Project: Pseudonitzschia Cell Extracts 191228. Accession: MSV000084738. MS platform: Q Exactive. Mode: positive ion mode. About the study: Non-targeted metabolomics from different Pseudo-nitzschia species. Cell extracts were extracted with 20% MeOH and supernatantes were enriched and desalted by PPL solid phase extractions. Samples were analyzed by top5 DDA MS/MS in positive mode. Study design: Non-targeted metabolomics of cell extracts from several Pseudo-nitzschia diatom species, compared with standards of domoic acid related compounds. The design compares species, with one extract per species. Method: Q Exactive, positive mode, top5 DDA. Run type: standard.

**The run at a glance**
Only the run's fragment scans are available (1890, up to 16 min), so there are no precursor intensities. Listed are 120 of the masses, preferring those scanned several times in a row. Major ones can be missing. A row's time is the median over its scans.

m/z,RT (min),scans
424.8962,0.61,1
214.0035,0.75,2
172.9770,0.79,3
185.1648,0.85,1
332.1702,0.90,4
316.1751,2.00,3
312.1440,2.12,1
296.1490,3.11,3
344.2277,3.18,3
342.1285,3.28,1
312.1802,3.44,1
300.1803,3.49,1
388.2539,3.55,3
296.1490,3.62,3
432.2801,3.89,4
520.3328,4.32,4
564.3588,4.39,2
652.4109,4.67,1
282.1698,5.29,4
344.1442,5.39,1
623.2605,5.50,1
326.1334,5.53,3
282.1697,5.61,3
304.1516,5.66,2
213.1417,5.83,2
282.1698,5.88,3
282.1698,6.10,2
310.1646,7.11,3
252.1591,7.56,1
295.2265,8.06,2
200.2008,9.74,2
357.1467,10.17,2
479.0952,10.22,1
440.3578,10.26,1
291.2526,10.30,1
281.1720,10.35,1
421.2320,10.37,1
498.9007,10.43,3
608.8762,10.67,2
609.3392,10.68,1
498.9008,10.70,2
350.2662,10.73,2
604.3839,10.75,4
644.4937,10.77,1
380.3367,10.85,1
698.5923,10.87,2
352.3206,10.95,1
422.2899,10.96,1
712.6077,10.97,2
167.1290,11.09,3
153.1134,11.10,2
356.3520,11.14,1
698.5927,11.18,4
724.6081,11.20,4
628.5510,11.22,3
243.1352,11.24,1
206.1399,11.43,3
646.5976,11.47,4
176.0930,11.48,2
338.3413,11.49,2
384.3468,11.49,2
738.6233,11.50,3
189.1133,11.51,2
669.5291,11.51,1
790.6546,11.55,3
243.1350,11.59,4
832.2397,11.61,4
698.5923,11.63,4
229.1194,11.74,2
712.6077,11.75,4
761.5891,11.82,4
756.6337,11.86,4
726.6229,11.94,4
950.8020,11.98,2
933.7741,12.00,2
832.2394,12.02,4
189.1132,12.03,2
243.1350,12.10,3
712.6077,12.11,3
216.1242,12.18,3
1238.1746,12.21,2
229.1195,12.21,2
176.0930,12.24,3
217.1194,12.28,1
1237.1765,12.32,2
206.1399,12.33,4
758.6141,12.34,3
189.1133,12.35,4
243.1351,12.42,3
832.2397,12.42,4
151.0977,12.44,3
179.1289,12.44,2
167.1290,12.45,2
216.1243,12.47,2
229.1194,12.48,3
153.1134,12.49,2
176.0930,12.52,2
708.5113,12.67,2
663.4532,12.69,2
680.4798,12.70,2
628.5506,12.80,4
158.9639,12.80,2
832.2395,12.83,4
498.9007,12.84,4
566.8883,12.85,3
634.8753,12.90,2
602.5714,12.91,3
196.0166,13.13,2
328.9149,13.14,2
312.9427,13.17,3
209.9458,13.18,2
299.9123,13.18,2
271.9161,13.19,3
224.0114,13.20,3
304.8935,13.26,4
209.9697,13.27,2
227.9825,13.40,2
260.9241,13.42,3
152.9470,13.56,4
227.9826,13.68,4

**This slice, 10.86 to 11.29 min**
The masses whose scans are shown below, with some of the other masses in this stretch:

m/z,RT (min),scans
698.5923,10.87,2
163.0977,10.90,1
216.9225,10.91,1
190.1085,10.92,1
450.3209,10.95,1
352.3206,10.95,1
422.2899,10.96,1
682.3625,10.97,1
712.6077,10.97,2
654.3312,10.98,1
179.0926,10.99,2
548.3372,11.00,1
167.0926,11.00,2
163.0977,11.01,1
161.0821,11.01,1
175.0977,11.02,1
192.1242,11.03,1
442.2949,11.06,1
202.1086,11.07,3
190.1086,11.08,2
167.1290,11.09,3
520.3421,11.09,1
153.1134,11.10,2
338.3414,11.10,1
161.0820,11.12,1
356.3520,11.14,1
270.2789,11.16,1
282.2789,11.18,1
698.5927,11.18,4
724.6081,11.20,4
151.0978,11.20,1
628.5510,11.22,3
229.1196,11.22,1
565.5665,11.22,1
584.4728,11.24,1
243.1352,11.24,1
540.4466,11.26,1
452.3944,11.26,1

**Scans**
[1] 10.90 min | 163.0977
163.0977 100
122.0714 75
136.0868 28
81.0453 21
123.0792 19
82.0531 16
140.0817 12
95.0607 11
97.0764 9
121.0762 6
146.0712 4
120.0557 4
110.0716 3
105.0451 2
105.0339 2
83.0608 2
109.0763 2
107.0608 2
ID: Ion formula C8H11N4+; adduct and structure open. Confidence 1.00.
Peak assignments: 81.0453 = C4H5N2+ loss of C4H6N2 | 95.0607 = C5H7N2+ loss of C3H4N2 | 97.0764 = C5H9N2+ loss of C3H2N2 | 110.0716 = C5H8N3+ loss of C3H3N | 120.0557 = C6H6N3+ loss of C2H5N | 121.0762 = C7H9N2+ loss of CH2N2 | 122.0714 = C6H8N3+ loss of C2H3N | 123.0792 = C6H9N3+• | 136.0868 = C7H10N3+ loss of HCN | 146.0712 = C8H8N3+ loss of NH3 | 163.0977 = precursor

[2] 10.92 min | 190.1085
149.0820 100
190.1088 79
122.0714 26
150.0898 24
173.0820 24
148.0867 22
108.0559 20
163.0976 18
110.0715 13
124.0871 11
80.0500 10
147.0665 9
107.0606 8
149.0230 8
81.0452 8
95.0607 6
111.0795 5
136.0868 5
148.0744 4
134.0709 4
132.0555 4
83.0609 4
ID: Ion formula C9H12N5+; adduct and structure open. Confidence 0.99.
Peak assignments: 80.0500 = C5H6N+ | 81.0452 = C4H5N2+ | 95.0607 = C5H7N2+ loss of C4H5N3 | 107.0606 = C6H7N2+ loss of C3H5N3 | 108.0559 = C5H6N3+ loss of C4H6N2 | 110.0715 = C5H8N3+ loss of C4H4N2 | 122.0714 = C6H8N3+ loss of C3H4N2 | 124.0871 = C6H10N3+ loss of C3H2N2 | 134.0709 = C7H8N3+ loss of C2H4N2 | 136.0868 = C7H10N3+ loss of C2H2N2 | 147.0665 = C7H7N4+ loss of C2H5N | 148.0867 = C8H10N3+ loss of CH2N2 | 149.0820 = C7H9N4+ loss of C2H3N | 150.0898 = C7H10N4+• | 163.0976 = C8H11N4+ loss of HCN | 173.0820 = C9H9N4+ loss of NH3 | 190.1088 = precursor

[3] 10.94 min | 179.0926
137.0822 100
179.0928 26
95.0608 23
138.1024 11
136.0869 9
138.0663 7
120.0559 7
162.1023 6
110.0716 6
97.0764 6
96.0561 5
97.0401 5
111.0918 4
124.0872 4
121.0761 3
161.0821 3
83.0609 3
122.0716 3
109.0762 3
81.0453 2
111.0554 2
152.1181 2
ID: Ion formula C8H11N4O+; adduct and structure open. Confidence 0.96.
Peak assignments: 95.0608 = C5H7N2+ loss of C3H4N2O | 96.0561 = C4H6N3+ loss of C4H5NO | 97.0401 = C4H5N2O+ loss of C4H6N2 | 97.0764 = C5H9N2+ loss of C3H2N2O | 110.0716 = C5H8N3+ loss of C3H3NO | 111.0918 = C6H11N2+ loss of C2N2O | 120.0559 = C6H6N3+ loss of C2H5NO | 136.0869 = C7H10N3+ loss of HNCO | 137.0822 = C6H9N4+ loss of C2H2O | 138.0663 = C6H8N3O+ loss of C2H3N | 179.0928 = precursor

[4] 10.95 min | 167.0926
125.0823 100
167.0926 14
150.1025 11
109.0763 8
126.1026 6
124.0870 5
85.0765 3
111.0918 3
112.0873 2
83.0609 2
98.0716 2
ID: Ion C7H11N4O+, likely [M+H]+ of C7H10N4O; structure open. Confidence 0.94. Class: Organonitrogen compounds.
Peak assignments: 109.0763 = C6H9N2+ loss of CH2N2O | 124.0870 = C6H10N3+ loss of HNCO | 125.0823 = C5H9N4+ loss of C2H2O | 167.0926 = precursor
Ranked candidates for C7H10N4O [M+H]+: CC(=O)Nc1nc(C)nc(C)n1 (in silico) (6%) | CC(=O)Nc1nnc(C)c(C)n1 (in silico) (5%) | N-[6-(methylamino)pyrimidin-4-yl]acetamide, CNc1cc(NC(C)=O)ncn1 (4%) | none of these (85%)

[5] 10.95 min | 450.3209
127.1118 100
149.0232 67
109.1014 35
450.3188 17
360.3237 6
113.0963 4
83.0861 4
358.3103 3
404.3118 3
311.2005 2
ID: Ion formula probably C26H44NO5+. Confidence 0.82.
Peak assignments: 109.1014 = C8H13+ | 113.0963 = C7H13O+ | 127.1118 = C8H15O+ | 149.0232 = C8H5O3+ | 450.3188 = precursor

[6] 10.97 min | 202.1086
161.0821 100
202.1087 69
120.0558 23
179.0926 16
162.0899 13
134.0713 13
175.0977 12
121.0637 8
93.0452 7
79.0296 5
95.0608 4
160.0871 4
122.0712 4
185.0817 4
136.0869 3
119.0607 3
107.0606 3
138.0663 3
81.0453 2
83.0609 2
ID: Ion formula C10H12N5+; adduct and structure open. Confidence 0.99.
Peak assignments: 79.0296 = C4H3N2+ | 93.0452 = C5H5N2+ | 95.0608 = C5H7N2+ | 120.0558 = C6H6N3+ loss of C4H6N2 | 134.0713 = C7H8N3+ loss of C3H4N2 | 160.0871 = C9H10N3+ loss of CH2N2 | 161.0821 = C8H9N4+ loss of C2H3N | 162.0899 = C8H10N4+• | 175.0977 = C9H11N4+ loss of HCN | 202.1087 = precursor

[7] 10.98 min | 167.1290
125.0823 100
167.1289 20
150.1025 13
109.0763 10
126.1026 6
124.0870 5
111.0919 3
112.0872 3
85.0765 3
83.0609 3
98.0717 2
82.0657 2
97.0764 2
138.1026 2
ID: Ion C8H15N4+, likely [M+H]+ of C8H14N4; structure open. Confidence 0.89.
Peak assignments: 109.0763 = C6H9N2+ loss of C2H6N2 | 124.0870 = C6H10N3+ loss of C2H5N | 125.0823 = C5H9N4+ loss of C3H6 | 126.1026 = C6H12N3+ loss of C2H3N | 150.1025 = C8H12N3+ loss of NH3 | 167.1289 = precursor

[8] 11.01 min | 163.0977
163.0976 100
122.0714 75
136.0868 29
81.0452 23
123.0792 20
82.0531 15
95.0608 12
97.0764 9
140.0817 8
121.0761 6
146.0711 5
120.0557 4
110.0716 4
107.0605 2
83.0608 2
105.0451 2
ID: Ion formula C8H11N4+; adduct and structure open. Confidence 1.00.
Peak assignments: 81.0452 = C4H5N2+ loss of C4H6N2 | 95.0608 = C5H7N2+ loss of C3H4N2 | 97.0764 = C5H9N2+ loss of C3H2N2 | 110.0716 = C5H8N3+ loss of C3H3N | 120.0557 = C6H6N3+ loss of C2H5N | 121.0761 = C7H9N2+ loss of CH2N2 | 122.0714 = C6H8N3+ loss of C2H3N | 123.0792 = C6H9N3+• | 136.0868 = C7H10N3+ loss of HCN | 146.0711 = C8H8N3+ loss of NH3 | 163.0976 = precursor

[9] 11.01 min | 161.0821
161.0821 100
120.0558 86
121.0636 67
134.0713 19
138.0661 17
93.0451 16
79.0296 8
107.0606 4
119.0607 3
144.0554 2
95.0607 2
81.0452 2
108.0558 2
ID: Ion formula C8H9N4+; adduct and structure open. Confidence 1.00.
Peak assignments: 79.0296 = C4H3N2+ loss of C4H6N2 | 93.0451 = C5H5N2+ loss of C3H4N2 | 107.0606 = C6H7N2+ loss of C2H2N2 | 120.0558 = C6H6N3+ loss of C2H3N | 121.0636 = C6H7N3+• | 134.0713 = C7H8N3+ loss of HCN | 161.0821 = precursor

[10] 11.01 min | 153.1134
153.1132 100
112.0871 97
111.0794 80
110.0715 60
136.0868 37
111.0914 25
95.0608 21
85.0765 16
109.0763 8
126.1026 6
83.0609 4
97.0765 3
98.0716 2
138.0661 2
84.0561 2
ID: Ion formula C7H13N4+; adduct and structure open. Confidence 1.00.
Peak assignments: 85.0765 = C4H9N2+ loss of C3H4N2 | 95.0608 = C5H7N2+ loss of C2H6N2 | 109.0763 = C6H9N2+ loss of CH4N2 | 110.0715 = C5H8N3+ loss of C2H5N | 111.0914 = C6H11N2+ loss of CH2N2 | 112.0871 = C5H10N3+ loss of C2H3N | 126.1026 = C6H12N3+ loss of HCN | 136.0868 = C7H10N3+ loss of NH3 | 153.1132 = precursor

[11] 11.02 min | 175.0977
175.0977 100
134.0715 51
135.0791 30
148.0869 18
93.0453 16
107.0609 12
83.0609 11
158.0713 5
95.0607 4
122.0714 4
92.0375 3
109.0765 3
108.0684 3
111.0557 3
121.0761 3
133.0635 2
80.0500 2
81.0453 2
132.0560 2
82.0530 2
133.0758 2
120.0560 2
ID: Ion formula C9H11N4+; adduct and structure open. Confidence 0.97.
Peak assignments: 80.0500 = C5H6N+ loss of C4H5N3 | 81.0453 = C4H5N2+ loss of C5H6N2 | 83.0609 = C4H7N2+ loss of C5H4N2 | 93.0453 = C5H5N2+ loss of C4H6N2 | 95.0607 = C5H7N2+ loss of C4H4N2 | 107.0609 = C6H7N2+ loss of C3H4N2 | 109.0765 = C6H9N2+ loss of C3H2N2 | 121.0761 = C7H9N2+ loss of C2H2N2 | 122.0714 = C6H8N3+ loss of C3H3N | 132.0560 = C7H6N3+ loss of C2H5N | 134.0715 = C7H8N3+ loss of C2H3N | 135.0791 = C7H9N3+• | 148.0869 = C8H10N3+ loss of HCN | 158.0713 = C9H8N3+ loss of NH3 | 175.0977 = precursor

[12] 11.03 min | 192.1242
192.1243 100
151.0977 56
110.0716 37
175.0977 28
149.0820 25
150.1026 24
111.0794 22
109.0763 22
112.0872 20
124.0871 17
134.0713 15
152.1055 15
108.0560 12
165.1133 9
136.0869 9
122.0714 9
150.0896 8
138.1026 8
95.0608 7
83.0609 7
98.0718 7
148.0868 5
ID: Ion formula C9H14N5+; adduct and structure open. Confidence 0.96.
Peak assignments: 83.0609 = C4H7N2+ | 95.0608 = C5H7N2+ loss of C4H7N3 | 98.0718 = C4H8N3+ loss of C5H6N2 | 108.0560 = C5H6N3+ loss of C4H8N2 | 109.0763 = C6H9N2+ loss of C3H5N3 | 110.0716 = C5H8N3+ loss of C4H6N2 | 112.0872 = C5H10N3+ loss of C4H4N2 | 122.0714 = C6H8N3+ loss of C3H6N2 | 124.0871 = C6H10N3+ loss of C3H4N2 | 134.0713 = C7H8N3+ loss of C2H6N2 | 136.0869 = C7H10N3+ loss of C2H4N2 | 138.1026 = C7H12N3+ loss of C2H2N2 | 148.0868 = C8H10N3+ loss of CH4N2 | 149.0820 = C7H9N4+ loss of C2H5N | 150.0896 = C7H10N4+• | 150.1026 = C8H12N3+ loss of CH2N2 | 151.0977 = C7H11N4+ loss of C2H3N | 152.1055 = C7H12N4+• | 165.1133 = C8H13N4+ loss of HCN | 175.0977 = C9H11N4+ loss of NH3 | 192.1243 = precursor

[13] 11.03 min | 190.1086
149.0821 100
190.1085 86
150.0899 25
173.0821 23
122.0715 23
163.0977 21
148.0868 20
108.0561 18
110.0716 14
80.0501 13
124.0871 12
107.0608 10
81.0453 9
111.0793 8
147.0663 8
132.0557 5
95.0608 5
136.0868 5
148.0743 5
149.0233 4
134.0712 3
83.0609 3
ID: Ion formula C9H12N5+; adduct and structure open. Confidence 0.99.
Peak assignments: 80.0501 = C5H6N+ | 81.0453 = C4H5N2+ | 95.0608 = C5H7N2+ loss of C4H5N3 | 107.0608 = C6H7N2+ loss of C3H5N3 | 108.0561 = C5H6N3+ loss of C4H6N2 | 110.0716 = C5H8N3+ loss of C4H4N2 | 122.0715 = C6H8N3+ loss of C3H4N2 | 124.0871 = C6H10N3+ loss of C3H2N2 | 132.0557 = C7H6N3+ loss of C2H6N2 | 136.0868 = C7H10N3+ loss of C2H2N2 | 147.0663 = C7H7N4+ loss of C2H5N | 148.0868 = C8H10N3+ loss of CH2N2 | 149.0821 = C7H9N4+ loss of C2H3N | 150.0899 = C7H10N4+• | 163.0977 = C8H11N4+ loss of HCN | 173.0821 = C9H9N4+ loss of NH3 | 190.1085 = precursor

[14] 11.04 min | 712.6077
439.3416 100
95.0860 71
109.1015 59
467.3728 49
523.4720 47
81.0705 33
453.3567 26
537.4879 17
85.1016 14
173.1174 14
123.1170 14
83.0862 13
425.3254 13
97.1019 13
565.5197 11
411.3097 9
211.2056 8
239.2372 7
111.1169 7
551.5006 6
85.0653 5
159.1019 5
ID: Ion formula probably C42H82NO7+. Confidence 0.81.
Peak assignments: 81.0705 = C6H9+ | 83.0862 = C6H11+ | 85.0653 = C5H9O+ | 85.1016 = C6H13+ | 95.0860 = C7H11+ | 97.1019 = C7H13+ | 109.1015 = C8H13+ | 111.1169 = C8H15+ | 123.1170 = C9H15+ | 159.1019 = C8H15O3+ | 173.1174 = C9H17O3+ | 211.2056 = C14H27O+ | 239.2372 = C16H31O+ | 523.4720 = C33H63O4+ | 537.4879 = C34H65O4+ | 565.5197 = C36H69O4+

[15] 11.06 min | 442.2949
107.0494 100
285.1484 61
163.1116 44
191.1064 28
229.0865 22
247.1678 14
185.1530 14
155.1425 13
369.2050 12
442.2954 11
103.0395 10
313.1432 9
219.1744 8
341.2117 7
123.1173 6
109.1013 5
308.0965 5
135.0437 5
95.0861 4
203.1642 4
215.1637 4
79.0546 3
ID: Ion C27H40NO4+, likely [M+NH4]+ of C27H36O4; structure open. Confidence 0.92.
Peak assignments: 103.0395 = C4H7O3+ | 107.0494 = C7H7O+ | 109.1013 = C8H13+ | 123.1173 = C9H15+ | 135.0437 = C8H7O2+ | 155.1425 = C10H19O+ | 163.1116 = C11H15O+ | 191.1064 = C12H15O2+ | 219.1744 = C15H23O+ | 229.0865 = C14H13O3+ | 285.1484 = C18H21O3+ | 313.1432 = C19H21O4+ | 341.2117 = C22H29O3+ | 442.2954 = precursor

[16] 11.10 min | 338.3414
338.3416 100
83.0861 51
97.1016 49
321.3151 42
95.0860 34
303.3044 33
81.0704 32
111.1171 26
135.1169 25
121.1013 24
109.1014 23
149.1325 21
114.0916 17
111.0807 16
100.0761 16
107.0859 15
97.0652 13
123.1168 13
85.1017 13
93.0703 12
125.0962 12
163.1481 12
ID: Ion formula C22H44NO+; adduct and structure open. Confidence 1.00.
Peak assignments: 81.0704 = C6H9+ | 83.0861 = C6H11+ | 85.1017 = C6H13+ | 93.0703 = C7H9+ | 95.0860 = C7H11+ | 97.0652 = C6H9O+ | 97.1016 = C7H13+ | 100.0761 = C5H10NO+ | 107.0859 = C8H11+ | 109.1014 = C8H13+ | 111.0807 = C7H11O+ | 111.1171 = C8H15+ | 114.0916 = C6H12NO+ | 121.1013 = C9H13+ | 123.1168 = C9H15+ | 125.0962 = C8H13O+ | 135.1169 = C10H15+ | 149.1325 = C11H17+ | 163.1481 = C12H19+ | 303.3044 = C22H39+ loss of H2O + NH3 | 321.3151 = C22H41O+ loss of NH3 | 338.3416 = precursor

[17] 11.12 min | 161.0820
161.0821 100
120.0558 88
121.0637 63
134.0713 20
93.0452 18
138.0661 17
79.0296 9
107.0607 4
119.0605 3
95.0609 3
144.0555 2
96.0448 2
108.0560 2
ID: Ion formula C8H9N4+; adduct and structure open. Confidence 1.00.
Peak assignments: 79.0296 = C4H3N2+ loss of C4H6N2 | 93.0452 = C5H5N2+ loss of C3H4N2 | 107.0607 = C6H7N2+ loss of C2H2N2 | 120.0558 = C6H6N3+ loss of C2H3N | 121.0637 = C6H7N3+• | 134.0713 = C7H8N3+ loss of HCN | 161.0821 = precursor

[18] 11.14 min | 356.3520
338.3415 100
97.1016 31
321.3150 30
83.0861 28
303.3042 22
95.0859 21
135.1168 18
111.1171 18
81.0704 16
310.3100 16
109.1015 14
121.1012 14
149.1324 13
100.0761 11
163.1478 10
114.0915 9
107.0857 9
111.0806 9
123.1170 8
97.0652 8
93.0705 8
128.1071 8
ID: Ion C22H46NO2+, likely [M+H]+ of C22H45NO2; structure open. Confidence 0.90. Class: Fatty Acyls.
Peak assignments: 81.0704 = C6H9+ | 83.0861 = C6H11+ | 93.0705 = C7H9+ | 95.0859 = C7H11+ | 97.0652 = C6H9O+ | 97.1016 = C7H13+ | 100.0761 = C5H10NO+ | 107.0857 = C8H11+ | 109.1015 = C8H13+ | 111.0806 = C7H11O+ | 111.1171 = C8H15+ | 114.0915 = C6H12NO+ | 121.1012 = C9H13+ | 123.1170 = C9H15+ | 128.1071 = C7H14NO+ | 135.1168 = C10H15+ | 149.1324 = C11H17+ | 163.1478 = C12H19+

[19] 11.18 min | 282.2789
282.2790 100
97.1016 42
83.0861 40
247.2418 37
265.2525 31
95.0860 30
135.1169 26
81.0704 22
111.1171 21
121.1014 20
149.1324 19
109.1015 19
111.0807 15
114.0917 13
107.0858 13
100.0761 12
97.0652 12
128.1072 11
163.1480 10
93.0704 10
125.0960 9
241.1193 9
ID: FA 18:1 amide, C18H35NO, [M+H]+ (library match). Double-bond position and branching are not determined.
Peak assignments: 81.0704 = C6H9+ | 83.0861 = C6H11+ | 93.0704 = C7H9+ | 95.0860 = C7H11+ | 97.0652 = C6H9O+ | 97.1016 = C7H13+ | 100.0761 = C5H10NO+ | 107.0858 = C8H11+ | 109.1015 = C8H13+ | 111.0807 = C7H11O+ | 111.1171 = C8H15+ | 114.0917 = C6H12NO+ | 121.1014 = C9H13+ | 125.0960 = C8H13O+ | 128.1072 = C7H14NO+ | 135.1169 = C10H15+ | 149.1324 = C11H17+ | 247.2418 = C18H31+ loss of H2O + NH3 | 265.2525 = C18H33O+ loss of NH3 | 282.2790 = precursor

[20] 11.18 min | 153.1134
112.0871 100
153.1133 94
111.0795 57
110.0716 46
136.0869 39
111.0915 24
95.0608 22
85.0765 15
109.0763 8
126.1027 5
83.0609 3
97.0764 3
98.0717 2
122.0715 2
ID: Ion formula C7H13N4+; adduct and structure open. Confidence 1.00.
Peak assignments: 85.0765 = C4H9N2+ loss of C3H4N2 | 95.0608 = C5H7N2+ loss of C2H6N2 | 109.0763 = C6H9N2+ loss of CH4N2 | 110.0716 = C5H8N3+ loss of C2H5N | 111.0915 = C6H11N2+ loss of CH2N2 | 112.0871 = C5H10N3+ loss of C2H3N | 126.1027 = C6H12N3+ loss of HCN | 136.0869 = C7H10N3+ loss of NH3 | 153.1133 = precursor

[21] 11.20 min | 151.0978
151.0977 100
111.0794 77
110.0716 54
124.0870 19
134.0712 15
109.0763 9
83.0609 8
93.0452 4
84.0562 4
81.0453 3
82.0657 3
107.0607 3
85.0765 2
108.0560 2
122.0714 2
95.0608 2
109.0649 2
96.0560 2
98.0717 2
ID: Ion formula C7H11N4+; adduct and structure open. Confidence 0.99.
Peak assignments: 83.0609 = C4H7N2+ loss of C3H4N2 | 84.0562 = C3H6N3+ loss of C4H5N | 93.0452 = C5H5N2+ loss of C2H6N2 | 109.0763 = C6H9N2+ loss of CH2N2 | 110.0716 = C5H8N3+ loss of C2H3N | 124.0870 = C6H10N3+ loss of HCN | 134.0712 = C7H8N3+ loss of NH3 | 151.0977 = precursor

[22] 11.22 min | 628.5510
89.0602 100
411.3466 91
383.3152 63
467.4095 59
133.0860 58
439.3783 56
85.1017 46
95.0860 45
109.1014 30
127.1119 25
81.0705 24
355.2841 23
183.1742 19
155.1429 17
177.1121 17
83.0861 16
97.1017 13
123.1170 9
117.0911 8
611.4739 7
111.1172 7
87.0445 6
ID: [M+NH4]+ of TG 34:0, C37H70O6 (rule-based lipid annotation).
Peak assignments: 81.0705 = C6H9+ | 83.0861 = C6H11+ | 85.1017 = C6H13+ | 87.0445 = C4H7O2+ | 95.0860 = C7H11+ | 97.1017 = C7H13+ | 109.1014 = C8H13+ | 111.1172 = C8H15+ | 117.0911 = C6H13O2+ | 123.1170 = C9H15+ | 127.1119 = C8H15O+ | 155.1429 = C10H19O+ | 183.1742 = C12H23O+ | 439.3783 = C27H51O4+ | 467.4095 = C29H55O4+

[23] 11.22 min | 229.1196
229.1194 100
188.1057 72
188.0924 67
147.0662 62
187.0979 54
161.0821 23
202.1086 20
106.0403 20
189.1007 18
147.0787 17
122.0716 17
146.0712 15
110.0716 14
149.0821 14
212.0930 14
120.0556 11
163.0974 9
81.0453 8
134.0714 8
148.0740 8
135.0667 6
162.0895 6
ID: Ion formula probably C11H13N6+. Confidence 0.57.
Peak assignments: 81.0453 = C4H5N2+ | 106.0403 = C5H4N3+ | 110.0716 = C5H8N3+ | 120.0556 = C6H6N3+ | 122.0716 = C6H8N3+ | 134.0714 = C7H8N3+ loss of C4H5N3 | 135.0667 = C6H7N4+ loss of C5H6N2 | 146.0712 = C8H8N3+ loss of C3H5N3 | 147.0662 = C7H7N4+ loss of C4H6N2 | 147.0787 = C8H9N3+• | 148.0740 = C7H8N4+• | 149.0821 = C7H9N4+ loss of C4H4N2 | 161.0821 = C8H9N4+ loss of C3H4N2 | 163.0974 = C8H11N4+ loss of C3H2N2 | 187.0979 = C10H11N4+ loss of CH2N2 | 188.1057 = C10H12N4+• | 189.1007 = C9H11N5+• | 202.1086 = C10H12N5+ loss of HCN | 212.0930 = C11H10N5+ loss of NH3 | 229.1194 = precursor

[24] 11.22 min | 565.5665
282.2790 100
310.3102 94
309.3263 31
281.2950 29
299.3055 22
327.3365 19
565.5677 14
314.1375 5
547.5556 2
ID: Likely N-[2-(hexadecanoylamino)ethyl]octadecanamide, CCCCCCCCCCCCCCCCCC(=O)NCCNC(=O)CCCCCCCCCCCCCCC or a close isomer (C36H72N2O2, [M+H]+). Confidence 0.73.
Peak assignments: 281.2950 = C18H37N2+ | 282.2790 = C18H36NO+ | 299.3055 = C18H39N2O+ | 309.3263 = C20H41N2+ | 565.5677 = precursor

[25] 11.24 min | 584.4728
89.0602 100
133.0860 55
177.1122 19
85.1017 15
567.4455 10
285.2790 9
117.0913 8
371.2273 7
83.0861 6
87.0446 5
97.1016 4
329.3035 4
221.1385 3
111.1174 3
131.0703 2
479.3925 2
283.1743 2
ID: [M+NH4]+ of C30H62O9; a weak lead is CCCCCCCCCCCCCCOCCOCCOCCOCCOCCOCCOCCOCCO or something close to it. Confidence 0.65.
Peak assignments: 83.0861 = C6H11+ | 85.1017 = C6H13+ | 87.0446 = C4H7O2+ | 89.0602 = C4H9O2+ | 97.1016 = C7H13+ | 117.0913 = C6H13O2+ | 133.0860 = C6H13O3+ | 177.1122 = C8H17O4+ | 285.2790 = C18H37O2+

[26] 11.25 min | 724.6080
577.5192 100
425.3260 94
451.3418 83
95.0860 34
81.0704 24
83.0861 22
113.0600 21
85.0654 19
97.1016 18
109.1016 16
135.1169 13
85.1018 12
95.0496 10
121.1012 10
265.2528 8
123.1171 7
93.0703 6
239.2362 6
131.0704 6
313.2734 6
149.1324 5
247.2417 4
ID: Ion formula probably C43H82NO7+.
Peak assignments: 81.0704 = C6H9+ | 83.0861 = C6H11+ | 85.0654 = C5H9O+ | 85.1018 = C6H13+ | 93.0703 = C7H9+ | 95.0496 = C6H7O+ | 95.0860 = C7H11+ | 97.1016 = C7H13+ | 109.1016 = C8H13+ | 113.0600 = C6H9O2+ | 121.1012 = C9H13+ | 123.1171 = C9H15+ | 131.0704 = C6H11O3+ | 135.1169 = C10H15+ | 149.1324 = C11H17+ | 265.2528 = C18H33O+ | 425.3260 = C25H45O5+ | 451.3418 = C27H47O5+ | 577.5192 = C37H69O4+

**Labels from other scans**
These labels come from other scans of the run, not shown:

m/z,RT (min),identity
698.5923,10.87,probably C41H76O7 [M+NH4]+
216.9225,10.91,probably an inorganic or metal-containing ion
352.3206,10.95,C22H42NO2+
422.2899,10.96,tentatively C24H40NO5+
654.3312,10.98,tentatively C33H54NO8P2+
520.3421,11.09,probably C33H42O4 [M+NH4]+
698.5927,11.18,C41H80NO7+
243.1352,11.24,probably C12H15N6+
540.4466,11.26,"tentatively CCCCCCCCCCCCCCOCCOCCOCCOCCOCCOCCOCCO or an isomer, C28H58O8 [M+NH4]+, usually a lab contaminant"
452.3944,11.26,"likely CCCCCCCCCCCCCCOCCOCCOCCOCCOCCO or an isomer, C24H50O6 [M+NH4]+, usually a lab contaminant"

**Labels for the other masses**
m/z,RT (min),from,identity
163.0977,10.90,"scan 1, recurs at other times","C8H11N4+ (perhaps background, or a peak's tail)"
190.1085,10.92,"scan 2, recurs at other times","C9H12N5+ (perhaps background, or a peak's tail)"
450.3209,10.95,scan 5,tentatively C26H44NO5+
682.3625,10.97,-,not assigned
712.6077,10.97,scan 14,tentatively C42H82NO7+
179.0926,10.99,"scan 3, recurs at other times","C8H11N4O+ (perhaps background, or a peak's tail)"
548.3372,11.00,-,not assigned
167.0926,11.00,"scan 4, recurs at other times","probably C7H10N4O [M+H]+ (perhaps background, or a peak's tail)"
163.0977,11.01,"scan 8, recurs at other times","C8H11N4+ (perhaps background, or a peak's tail)"
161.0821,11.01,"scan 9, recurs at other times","C8H9N4+ (perhaps background, or a peak's tail)"
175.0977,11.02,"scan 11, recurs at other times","C9H11N4+ (perhaps background, or a peak's tail)"
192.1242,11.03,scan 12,C9H14N5+
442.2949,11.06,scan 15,probably C27H36O4 [M+NH4]+
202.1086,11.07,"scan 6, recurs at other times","C10H12N5+ (perhaps background, or a peak's tail)"
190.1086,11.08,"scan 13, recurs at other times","C9H12N5+ (perhaps background, or a peak's tail)"
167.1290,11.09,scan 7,probably C8H14N4 [M+H]+
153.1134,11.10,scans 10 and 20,C7H13N4+
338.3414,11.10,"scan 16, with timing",probably [M+H-H2O]+ of the molecule that gives 356.3520 (C22H45NO2)
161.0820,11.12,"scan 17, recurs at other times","C8H9N4+ (perhaps background, or a peak's tail)"
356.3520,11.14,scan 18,probably C22H45NO2 [M+H]+
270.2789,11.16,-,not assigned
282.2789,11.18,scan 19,"putatively FA 18:1 amide, C18H35NO [M+H]+, usually a lab contaminant"
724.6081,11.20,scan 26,tentatively C43H82NO7+
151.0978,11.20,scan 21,C7H11N4+
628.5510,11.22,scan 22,"TG 34:0, C37H70O6 [M+NH4]+"
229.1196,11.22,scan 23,tentatively C11H13N6+
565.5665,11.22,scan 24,"likely N-[2-(hexadecanoylamino)ethyl]octadecanamide or an isomer, C36H72N2O2 [M+H]+, usually a lab contaminant"
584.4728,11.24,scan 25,"tentatively CCCCCCCCCCCCCCOCCOCCOCCOCCOCCOCCOCCOCCO or an isomer, C30H62O9 [M+NH4]+, usually a lab contaminant"

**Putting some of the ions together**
- At 11.14 min, 2 masses probably come from one molecule, C22H45NO2: 356.3520 [M+H]+ and 338.3414 [M+H-H2O]+.